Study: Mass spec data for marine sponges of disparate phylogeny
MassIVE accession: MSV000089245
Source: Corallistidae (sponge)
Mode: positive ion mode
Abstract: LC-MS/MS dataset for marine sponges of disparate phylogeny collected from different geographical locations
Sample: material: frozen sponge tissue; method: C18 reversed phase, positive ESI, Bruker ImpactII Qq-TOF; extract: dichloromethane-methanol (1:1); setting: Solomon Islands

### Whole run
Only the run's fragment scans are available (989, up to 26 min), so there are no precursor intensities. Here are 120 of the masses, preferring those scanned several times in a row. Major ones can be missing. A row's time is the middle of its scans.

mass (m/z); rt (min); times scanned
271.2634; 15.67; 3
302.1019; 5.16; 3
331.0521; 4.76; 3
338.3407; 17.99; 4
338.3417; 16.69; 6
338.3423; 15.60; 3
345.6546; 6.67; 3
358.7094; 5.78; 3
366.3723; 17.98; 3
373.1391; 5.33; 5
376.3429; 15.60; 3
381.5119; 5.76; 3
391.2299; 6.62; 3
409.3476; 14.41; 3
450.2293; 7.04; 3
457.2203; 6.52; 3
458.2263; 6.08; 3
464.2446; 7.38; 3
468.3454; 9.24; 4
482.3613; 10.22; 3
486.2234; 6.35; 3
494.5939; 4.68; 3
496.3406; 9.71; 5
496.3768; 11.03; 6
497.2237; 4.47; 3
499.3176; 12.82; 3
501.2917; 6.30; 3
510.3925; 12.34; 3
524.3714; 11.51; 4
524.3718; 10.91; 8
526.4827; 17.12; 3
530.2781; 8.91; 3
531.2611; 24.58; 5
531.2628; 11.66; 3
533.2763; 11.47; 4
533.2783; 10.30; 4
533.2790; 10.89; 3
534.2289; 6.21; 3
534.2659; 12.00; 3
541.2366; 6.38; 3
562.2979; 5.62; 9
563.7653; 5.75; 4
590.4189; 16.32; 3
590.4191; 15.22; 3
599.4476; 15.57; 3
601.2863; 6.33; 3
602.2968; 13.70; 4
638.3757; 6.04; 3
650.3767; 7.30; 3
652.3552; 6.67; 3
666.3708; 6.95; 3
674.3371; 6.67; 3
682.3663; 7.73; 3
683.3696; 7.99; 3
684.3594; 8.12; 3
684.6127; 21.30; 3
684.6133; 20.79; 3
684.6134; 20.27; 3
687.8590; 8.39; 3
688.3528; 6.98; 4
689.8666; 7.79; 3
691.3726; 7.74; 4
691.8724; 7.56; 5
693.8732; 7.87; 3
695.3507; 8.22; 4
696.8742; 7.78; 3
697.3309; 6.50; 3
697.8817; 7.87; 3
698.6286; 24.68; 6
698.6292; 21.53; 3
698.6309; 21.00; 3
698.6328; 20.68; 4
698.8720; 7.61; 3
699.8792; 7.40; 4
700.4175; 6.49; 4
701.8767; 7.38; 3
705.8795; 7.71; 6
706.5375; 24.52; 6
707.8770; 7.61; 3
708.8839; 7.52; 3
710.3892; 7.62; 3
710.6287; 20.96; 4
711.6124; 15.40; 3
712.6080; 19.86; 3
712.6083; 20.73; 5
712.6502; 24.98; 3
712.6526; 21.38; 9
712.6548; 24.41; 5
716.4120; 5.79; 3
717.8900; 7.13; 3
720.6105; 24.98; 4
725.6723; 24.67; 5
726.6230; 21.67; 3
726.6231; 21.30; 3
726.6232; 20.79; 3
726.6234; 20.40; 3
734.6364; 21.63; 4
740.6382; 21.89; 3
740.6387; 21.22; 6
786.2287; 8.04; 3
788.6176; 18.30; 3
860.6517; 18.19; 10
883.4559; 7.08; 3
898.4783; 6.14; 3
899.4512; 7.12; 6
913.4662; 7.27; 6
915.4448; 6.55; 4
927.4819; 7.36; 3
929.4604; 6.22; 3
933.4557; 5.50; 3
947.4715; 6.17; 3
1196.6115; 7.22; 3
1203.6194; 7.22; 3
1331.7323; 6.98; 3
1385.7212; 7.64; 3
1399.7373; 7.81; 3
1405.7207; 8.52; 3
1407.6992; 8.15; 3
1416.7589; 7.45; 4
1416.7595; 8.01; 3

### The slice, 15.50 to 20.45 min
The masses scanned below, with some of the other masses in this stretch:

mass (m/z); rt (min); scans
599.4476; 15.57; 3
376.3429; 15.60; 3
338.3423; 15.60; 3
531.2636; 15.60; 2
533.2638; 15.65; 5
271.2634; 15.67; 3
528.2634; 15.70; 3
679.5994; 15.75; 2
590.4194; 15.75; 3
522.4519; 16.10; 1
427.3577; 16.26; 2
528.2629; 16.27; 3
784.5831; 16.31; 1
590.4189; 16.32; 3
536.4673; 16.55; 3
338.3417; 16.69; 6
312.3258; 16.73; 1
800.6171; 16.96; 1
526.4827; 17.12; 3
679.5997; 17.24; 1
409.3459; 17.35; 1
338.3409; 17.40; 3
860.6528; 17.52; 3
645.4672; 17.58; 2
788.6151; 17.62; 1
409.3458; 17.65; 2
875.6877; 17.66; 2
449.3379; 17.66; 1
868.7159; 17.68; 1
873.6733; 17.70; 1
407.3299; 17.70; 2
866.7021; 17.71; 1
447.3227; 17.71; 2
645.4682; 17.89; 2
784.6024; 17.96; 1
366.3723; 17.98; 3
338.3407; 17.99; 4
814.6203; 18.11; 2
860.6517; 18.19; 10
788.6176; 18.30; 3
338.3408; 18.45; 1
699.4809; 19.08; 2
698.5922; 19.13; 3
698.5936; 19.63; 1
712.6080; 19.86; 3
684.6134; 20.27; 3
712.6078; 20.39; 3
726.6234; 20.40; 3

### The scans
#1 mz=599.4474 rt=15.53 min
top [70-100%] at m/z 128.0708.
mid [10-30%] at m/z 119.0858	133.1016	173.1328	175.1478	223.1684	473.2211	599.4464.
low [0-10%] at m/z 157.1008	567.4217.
Fragments with one fitting formula: 173.1328 C13H17+, 157.1008 C12H13+, 133.1016 C10H13+, 119.0858 C9H11+. No formula scored well. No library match.

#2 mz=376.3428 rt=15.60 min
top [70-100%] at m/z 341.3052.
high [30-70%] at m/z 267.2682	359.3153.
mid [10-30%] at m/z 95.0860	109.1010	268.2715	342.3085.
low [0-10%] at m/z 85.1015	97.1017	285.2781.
[M+NH4]+ of C21H42O4. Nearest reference: MG 18:0; the fit is partial. Branching and the place of the chain on the backbone are not determined.
Peak assignments:
  85.1015 C6H13+
  95.0860 C7H11+
  97.1017 C7H13+
  109.1010 C8H13+
  267.2682 C18H35O+
  285.2781 C18H37O2+
  341.3052 C21H41O3+
  359.3153 C21H43O4+

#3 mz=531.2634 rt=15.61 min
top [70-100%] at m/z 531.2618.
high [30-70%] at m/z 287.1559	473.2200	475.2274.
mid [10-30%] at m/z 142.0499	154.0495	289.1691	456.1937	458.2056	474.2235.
Fragments with one fitting formula: 142.0499 C6H8NO3+. Formula candidates: C35H35N2O3+ 0.38. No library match.

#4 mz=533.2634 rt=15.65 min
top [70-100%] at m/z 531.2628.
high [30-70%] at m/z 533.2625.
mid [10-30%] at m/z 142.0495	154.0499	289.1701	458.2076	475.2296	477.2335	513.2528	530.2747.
Fragments with one fitting formula: 142.0495 C6H8NO3+. No formula scored well. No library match.

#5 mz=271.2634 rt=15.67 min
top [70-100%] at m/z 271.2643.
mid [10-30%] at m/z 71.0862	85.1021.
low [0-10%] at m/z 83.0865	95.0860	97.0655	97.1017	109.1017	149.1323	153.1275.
Likely formula C17H34O2 ([M+H]+, ion C17H35O2+).
Peak assignments:
  71.0862 C5H11+
  83.0865 C6H11+
  85.1021 C6H13+
  95.0860 C7H11+
  97.0655 C6H9O+
  97.1017 C7H13+
  109.1017 C8H13+
  149.1323 C11H17+
  271.2643 C17H35O2+ precursor

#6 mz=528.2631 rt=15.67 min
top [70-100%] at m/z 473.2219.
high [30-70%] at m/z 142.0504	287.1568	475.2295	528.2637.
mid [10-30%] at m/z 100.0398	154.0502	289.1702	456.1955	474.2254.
Fragments with one fitting formula: 142.0504 C6H8NO3+, 100.0398 C4H6NO2+. No formula scored well. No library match.

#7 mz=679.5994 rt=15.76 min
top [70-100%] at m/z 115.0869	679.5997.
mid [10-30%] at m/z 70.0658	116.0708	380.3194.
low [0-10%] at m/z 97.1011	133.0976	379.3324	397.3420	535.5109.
Likely formula C41H78N2O5 ([M+H]+, ion C41H79N2O5+).
Peak assignments:
  70.0658 C4H8N+
  97.1011 C7H13+
  115.0869 C5H11N2O+
  116.0708 C5H10NO2+
  133.0976 C5H13N2O2+
  379.3324 C23H43N2O2+
  397.3420 C23H45N2O3+
  535.5109 C35H67O3+
  679.5997 C41H79N2O5+ precursor
Structure candidates for C41H78N2O5 [M+H]+, most likely first:
  CCCCCCCCC=CCCCCCCCC(=O)OC(CCCCCCCCCCCCCCC)CC(=O)NC(CCCN)C(=O)O (in silico): 13%
  CCCCCCCCC=CCCCCCCCC(=O)OC(CCCCCCCCC)CCCCCCCC(=O)NC(CCCN)C(=O)O: 6%
  CCCCCCCCC=CCCCCCCCC(=O)OC(CCCCCC)CCCCCCCCCCC(=O)NC(CCCN)C(=O)O (in silico): 3%
  other: 78%

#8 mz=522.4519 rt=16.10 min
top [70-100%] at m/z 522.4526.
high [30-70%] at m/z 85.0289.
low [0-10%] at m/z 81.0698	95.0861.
The ion is C32H60NO4+.
Peak assignments:
  81.0698 C6H9+
  85.0289 C4H5O2+
  95.0861 C7H11+
  522.4526 C32H60NO4+ precursor

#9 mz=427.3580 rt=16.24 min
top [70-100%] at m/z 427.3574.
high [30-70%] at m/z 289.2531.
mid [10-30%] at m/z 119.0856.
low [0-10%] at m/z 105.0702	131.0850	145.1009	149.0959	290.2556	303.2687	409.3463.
The ion is C29H47O2+.
Peak assignments:
  105.0702 C8H9+
  119.0856 C9H11+
  131.0850 C10H11+
  145.1009 C11H13+
  149.0959 C10H13O+
  289.2531 C20H33O+
  303.2687 C21H35O+
  409.3463 C29H45O+
  427.3574 C29H47O2+ precursor

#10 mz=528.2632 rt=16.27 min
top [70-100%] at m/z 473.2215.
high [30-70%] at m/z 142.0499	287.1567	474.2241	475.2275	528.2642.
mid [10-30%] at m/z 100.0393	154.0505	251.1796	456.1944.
Fragments with one fitting formula: 154.0505 C7H8NO3+, 142.0499 C6H8NO3+, 100.0393 C4H6NO2+. No formula scored well. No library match.

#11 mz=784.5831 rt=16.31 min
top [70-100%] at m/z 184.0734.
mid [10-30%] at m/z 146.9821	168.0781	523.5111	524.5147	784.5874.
Likely formula C44H82NO8P ([M+H]+, ion C44H83NO8P+).
Peak assignments:
  168.0781 C5H15NO3P+
  184.0734 C5H15NO4P+
  523.5111 C34H67O3+
  784.5874 C44H83NO8P+ precursor

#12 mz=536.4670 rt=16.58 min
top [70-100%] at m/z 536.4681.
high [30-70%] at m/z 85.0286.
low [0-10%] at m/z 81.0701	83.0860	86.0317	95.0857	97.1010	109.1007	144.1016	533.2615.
A weak lead: CAR 26:2, C33H61NO4, [M+H]+.
Peak assignments:
  81.0701 C6H9+
  83.0860 C6H11+
  85.0286 C4H5O2+
  95.0857 C7H11+
  97.1010 C7H13+
  109.1007 C8H13+
  144.1016 C7H14NO2+
  536.4681 C33H62NO4+ precursor

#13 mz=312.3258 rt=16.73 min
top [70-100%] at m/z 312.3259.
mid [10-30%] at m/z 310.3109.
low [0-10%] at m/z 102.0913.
Best ion formula, uncertain: C20H42NO+. A better scan would help confirm this.

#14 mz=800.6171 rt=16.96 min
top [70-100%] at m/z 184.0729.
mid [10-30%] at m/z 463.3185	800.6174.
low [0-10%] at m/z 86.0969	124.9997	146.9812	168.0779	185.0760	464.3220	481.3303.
Likely formula C45H86NO8P ([M+H]+, ion C45H87NO8P+).
Peak assignments:
  168.0779 C5H15NO3P+
  184.0729 C5H15NO4P+
  463.3185 C24H48O6P+
  800.6174 C45H87NO8P+ precursor

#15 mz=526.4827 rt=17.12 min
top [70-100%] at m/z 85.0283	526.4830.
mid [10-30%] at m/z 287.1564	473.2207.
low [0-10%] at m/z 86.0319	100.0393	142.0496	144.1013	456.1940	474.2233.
The ion is C32H64NO4+. Class: Fatty Acyls.
Peak assignments:
  85.0283 C4H5O2+
  142.0496 C6H8NO3+
  144.1013 C7H14NO2+
  526.4830 C32H64NO4+ precursor

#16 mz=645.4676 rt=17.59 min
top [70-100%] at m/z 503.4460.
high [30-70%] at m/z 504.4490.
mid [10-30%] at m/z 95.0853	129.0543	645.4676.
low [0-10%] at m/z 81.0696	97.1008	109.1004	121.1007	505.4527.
Best ion formula, uncertain: C37H66NaO7+.
Peak assignments:
  81.0696 C6H9+
  95.0853 C7H11+
  97.1008 C7H13+
  109.1004 C8H13+
  121.1007 C9H13+
  129.0543 C6H9O3+
  645.4676 C37H66NaO7+ precursor

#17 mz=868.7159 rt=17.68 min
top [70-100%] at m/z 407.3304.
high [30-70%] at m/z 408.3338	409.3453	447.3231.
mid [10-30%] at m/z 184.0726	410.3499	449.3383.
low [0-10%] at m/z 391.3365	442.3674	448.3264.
Likely the lipid PE 46:1 (C51H100NO8P, [M+H-H2O]+).
Peak assignments:
  184.0726 C5H15NO4P+
  442.3674 C29H48NO2+
  447.3231 C24H48O5P+
  449.3383 C24H50O5P+

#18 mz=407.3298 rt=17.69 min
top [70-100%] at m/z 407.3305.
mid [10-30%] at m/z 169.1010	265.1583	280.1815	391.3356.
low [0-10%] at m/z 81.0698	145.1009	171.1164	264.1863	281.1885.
Best ion formula, uncertain: C29H43O+.
Peak assignments:
  81.0698 C6H9+
  145.1009 C11H13+
  169.1010 C13H13+
  171.1164 C13H15+
  264.1863 C20H24+•
  265.1583 C19H21O+
  280.1815 C20H24O+•
  281.1885 C20H25O+
  407.3305 C29H43O+ precursor

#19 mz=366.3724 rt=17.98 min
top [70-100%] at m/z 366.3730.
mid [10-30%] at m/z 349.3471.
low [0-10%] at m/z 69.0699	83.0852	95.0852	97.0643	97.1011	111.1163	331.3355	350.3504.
Likely formula C24H47NO ([M+H]+, ion C24H48NO+).
Peak assignments:
  69.0699 C5H9+
  83.0852 C6H11+
  95.0852 C7H11+
  97.0643 C6H9O+
  97.1011 C7H13+
  111.1163 C8H15+
  331.3355 C24H43+
  349.3471 C24H45O+
  366.3730 C24H48NO+ precursor

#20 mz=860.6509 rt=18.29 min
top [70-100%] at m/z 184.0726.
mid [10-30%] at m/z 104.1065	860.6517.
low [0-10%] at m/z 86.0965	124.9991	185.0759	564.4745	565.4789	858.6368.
The ion is C51H91NO7P+.
Peak assignments:
  104.1065 C5H14NO+
  184.0726 C5H15NO4P+
  860.6517 C51H91NO7P+ precursor

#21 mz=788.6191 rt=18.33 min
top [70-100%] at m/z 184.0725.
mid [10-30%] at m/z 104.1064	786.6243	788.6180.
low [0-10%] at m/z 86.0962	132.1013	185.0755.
Lipid: PC 36:1 (C44H86NO8P, [M+H]+). Only the total of carbons and double bonds is known.
Peak assignments:
  104.1064 C5H14NO+
  132.1013 C6H14NO2+
  184.0725 C5H15NO4P+
  788.6180 C44H87NO8P+ precursor

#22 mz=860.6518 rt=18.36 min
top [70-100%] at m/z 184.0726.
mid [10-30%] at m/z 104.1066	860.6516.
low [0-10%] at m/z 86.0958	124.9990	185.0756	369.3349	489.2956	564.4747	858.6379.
The ion is C51H91NO7P+.
Peak assignments:
  104.1066 C5H14NO+
  124.9990 C2H6O4P+
  184.0726 C5H15NO4P+
  860.6516 C51H91NO7P+ precursor

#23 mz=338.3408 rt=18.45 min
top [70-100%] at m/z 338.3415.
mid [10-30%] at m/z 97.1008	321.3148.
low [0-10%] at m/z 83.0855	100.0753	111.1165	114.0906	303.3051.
Likely formula C22H43NO ([M+H]+, ion C22H44NO+).
Peak assignments:
  83.0855 C6H11+
  97.1008 C7H13+
  100.0753 C5H10NO+
  111.1165 C8H15+
  114.0906 C6H12NO+
  303.3051 C22H39+
  321.3148 C22H41O+
  338.3415 C22H44NO+ precursor

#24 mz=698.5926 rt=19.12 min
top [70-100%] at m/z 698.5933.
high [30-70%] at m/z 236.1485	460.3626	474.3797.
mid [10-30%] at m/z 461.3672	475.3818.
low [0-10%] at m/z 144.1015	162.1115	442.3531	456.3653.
[M+H]+ of DGTS 31:0, C41H79NO7 (rule-based lipid annotation).
Peak assignments:
  144.1015 C7H14NO2+
  162.1115 C7H16NO3+
  236.1485 C10H22NO5+
  442.3531 C25H48NO5+
  460.3626 C25H50NO6+
  474.3797 C26H52NO6+
  698.5933 C41H80NO7+ precursor

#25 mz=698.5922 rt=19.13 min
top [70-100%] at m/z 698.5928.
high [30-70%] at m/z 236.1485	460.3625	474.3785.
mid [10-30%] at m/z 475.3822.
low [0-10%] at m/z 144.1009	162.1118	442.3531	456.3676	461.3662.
DGTS 31:0, C41H79NO7, [M+H]+; DGTS or DGTA betaine lipid by its class-specific fragments. Sum composition; the individual chains are not resolved.
Peak assignments:
  162.1118 C7H16NO3+
  236.1485 C10H22NO5+
  442.3531 C25H48NO5+
  456.3676 C26H50NO5+
  460.3625 C25H50NO6+
  474.3785 C26H52NO6+
  698.5928 C41H80NO7+ precursor

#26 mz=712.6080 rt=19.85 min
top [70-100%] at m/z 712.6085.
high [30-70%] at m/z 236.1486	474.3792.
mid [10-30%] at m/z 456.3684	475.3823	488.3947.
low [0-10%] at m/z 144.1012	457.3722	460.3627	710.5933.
DGTS 32:0, C42H81NO7, [M+H]+; DGTS or DGTA betaine lipid by its class-specific fragments. Sum composition; the individual chains are not resolved.
Peak assignments:
  144.1012 C7H14NO2+
  236.1486 C10H22NO5+
  456.3684 C26H50NO5+
  460.3627 C25H50NO6+
  474.3792 C26H52NO6+
  488.3947 C27H54NO6+
  712.6085 C42H82NO7+ precursor

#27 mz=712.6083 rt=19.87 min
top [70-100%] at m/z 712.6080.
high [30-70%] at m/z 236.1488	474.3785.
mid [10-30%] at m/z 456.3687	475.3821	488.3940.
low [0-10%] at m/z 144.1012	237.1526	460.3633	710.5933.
Lipid: DGTS 32:0 (C42H81NO7, [M+H]+). Sum composition; the individual chains are not resolved.
Peak assignments:
  144.1012 C7H14NO2+
  236.1488 C10H22NO5+
  456.3687 C26H50NO5+
  460.3633 C25H50NO6+
  474.3785 C26H52NO6+
  488.3940 C27H54NO6+
  712.6080 C42H82NO7+ precursor

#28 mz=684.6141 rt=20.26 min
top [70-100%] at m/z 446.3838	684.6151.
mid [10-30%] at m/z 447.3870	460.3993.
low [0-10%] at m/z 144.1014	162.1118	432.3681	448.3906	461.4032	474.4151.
Precursor ion composition C41H82NO6+; no structure assigned.
Peak assignments:
  162.1118 C7H16NO3+
  432.3681 C24H50NO5+
  446.3838 C25H52NO5+
  460.3993 C26H54NO5+
  684.6151 C41H82NO6+ precursor

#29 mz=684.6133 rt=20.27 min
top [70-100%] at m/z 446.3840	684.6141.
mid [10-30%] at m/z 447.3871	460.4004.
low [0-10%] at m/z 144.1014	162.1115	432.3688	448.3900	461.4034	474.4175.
Formula candidates: C41H82NO6+ 0.77. Under C41H82NO6+: assigned product ions: 460.4004 C26H54NO5+, 446.3840 C25H52NO5+, 432.3688 C24H50NO5+. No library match.

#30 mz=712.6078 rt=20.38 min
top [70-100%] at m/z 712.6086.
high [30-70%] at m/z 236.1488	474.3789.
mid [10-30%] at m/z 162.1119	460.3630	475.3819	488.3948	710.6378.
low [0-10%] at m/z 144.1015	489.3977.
DGTS or DGTA betaine lipid; DGTS 32:0; C42H81NO7; [M+H]+.
Peak assignments:
  144.1015 C7H14NO2+
  162.1119 C7H16NO3+
  236.1488 C10H22NO5+
  460.3630 C25H50NO6+
  474.3789 C26H52NO6+
  488.3948 C27H54NO6+
  712.6086 C42H82NO7+ precursor

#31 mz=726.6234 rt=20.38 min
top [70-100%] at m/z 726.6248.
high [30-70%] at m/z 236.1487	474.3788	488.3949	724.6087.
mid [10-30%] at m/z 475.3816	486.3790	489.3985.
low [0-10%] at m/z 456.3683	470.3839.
Lipid: DGTS 33:0 (C43H83NO7, [M+H]+). Sum composition; the individual chains are not resolved.
Peak assignments:
  236.1487 C10H22NO5+
  456.3683 C26H50NO5+
  470.3839 C27H52NO5+
  474.3788 C26H52NO6+
  486.3790 C27H52NO6+
  488.3949 C27H54NO6+
  726.6248 C43H84NO7+ precursor

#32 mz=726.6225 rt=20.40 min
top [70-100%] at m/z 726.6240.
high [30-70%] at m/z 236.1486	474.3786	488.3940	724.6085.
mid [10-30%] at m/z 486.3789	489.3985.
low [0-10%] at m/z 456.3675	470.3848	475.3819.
Level 3: DGTS 33:0 | C43H83NO7 | [M+H]+. Only the total of carbons and double bonds is known.
Peak assignments:
  236.1486 C10H22NO5+
  456.3675 C26H50NO5+
  470.3848 C27H52NO5+
  474.3786 C26H52NO6+
  486.3789 C27H52NO6+
  488.3940 C27H54NO6+
  726.6240 C43H84NO7+ precursor

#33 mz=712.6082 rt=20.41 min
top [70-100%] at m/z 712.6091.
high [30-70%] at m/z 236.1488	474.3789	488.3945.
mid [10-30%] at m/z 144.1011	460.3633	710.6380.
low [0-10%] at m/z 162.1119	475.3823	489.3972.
[M+H]+ of DGTS 32:0, C42H81NO7 (rule-based lipid annotation). Only the total of carbons and double bonds is known.
Peak assignments:
  144.1011 C7H14NO2+
  162.1119 C7H16NO3+
  236.1488 C10H22NO5+
  460.3633 C25H50NO6+
  474.3789 C26H52NO6+
  488.3945 C27H54NO6+
  712.6091 C42H82NO7+ precursor

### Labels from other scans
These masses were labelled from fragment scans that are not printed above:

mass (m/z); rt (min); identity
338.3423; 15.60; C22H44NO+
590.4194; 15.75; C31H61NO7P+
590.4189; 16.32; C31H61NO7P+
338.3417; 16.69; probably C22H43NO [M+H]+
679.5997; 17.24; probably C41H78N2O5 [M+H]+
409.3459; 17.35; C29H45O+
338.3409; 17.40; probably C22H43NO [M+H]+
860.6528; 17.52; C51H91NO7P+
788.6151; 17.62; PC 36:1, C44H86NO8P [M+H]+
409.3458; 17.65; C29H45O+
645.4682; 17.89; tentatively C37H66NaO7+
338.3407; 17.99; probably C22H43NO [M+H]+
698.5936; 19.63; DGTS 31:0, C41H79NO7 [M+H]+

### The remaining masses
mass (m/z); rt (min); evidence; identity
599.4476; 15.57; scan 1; unassigned
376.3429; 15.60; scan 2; tentatively MG 18:0 or an isomer, C21H42O4 [M+NH4]+
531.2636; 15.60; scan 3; unassigned
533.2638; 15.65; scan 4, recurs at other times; unassigned (perhaps background, or a peak's tail)
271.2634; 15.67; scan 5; probably C17H34O2 [M+H]+
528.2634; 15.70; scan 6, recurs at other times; unassigned (perhaps background, or a peak's tail)
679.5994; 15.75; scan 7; probably C41H78N2O5 [M+H]+
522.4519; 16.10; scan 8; C32H60NO4+
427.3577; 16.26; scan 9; C29H47O2+
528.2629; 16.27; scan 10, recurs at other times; unassigned (perhaps background, or a peak's tail)
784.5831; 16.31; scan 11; probably C44H82NO8P [M+H]+
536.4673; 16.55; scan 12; tentatively CAR 26:2, C33H61NO4 [M+H]+
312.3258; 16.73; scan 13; tentatively C20H42NO+
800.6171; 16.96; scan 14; probably C45H86NO8P [M+H]+
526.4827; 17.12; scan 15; C32H64NO4+
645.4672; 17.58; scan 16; tentatively C37H66NaO7+
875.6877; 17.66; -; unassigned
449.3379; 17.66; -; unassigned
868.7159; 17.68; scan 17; likely PE 46:1, C51H100NO8P [M+H-H2O]+
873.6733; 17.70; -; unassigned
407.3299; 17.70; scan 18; tentatively C29H43O+
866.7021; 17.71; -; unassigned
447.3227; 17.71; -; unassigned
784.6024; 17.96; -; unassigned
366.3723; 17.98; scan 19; probably C24H47NO [M+H]+
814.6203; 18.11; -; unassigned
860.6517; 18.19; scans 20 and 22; C51H91NO7P+
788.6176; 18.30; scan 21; PC 36:1, C44H86NO8P [M+H]+
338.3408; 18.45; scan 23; probably C22H43NO [M+H]+
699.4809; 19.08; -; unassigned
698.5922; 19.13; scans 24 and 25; DGTS 31:0, C41H79NO7 [M+H]+
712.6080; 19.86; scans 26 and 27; DGTS 32:0, C42H81NO7 [M+H]+
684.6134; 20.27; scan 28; C41H82NO6+
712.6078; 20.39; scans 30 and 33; DGTS 32:0, C42H81NO7 [M+H]+
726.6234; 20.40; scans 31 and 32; DGTS 33:0, C43H83NO7 [M+H]+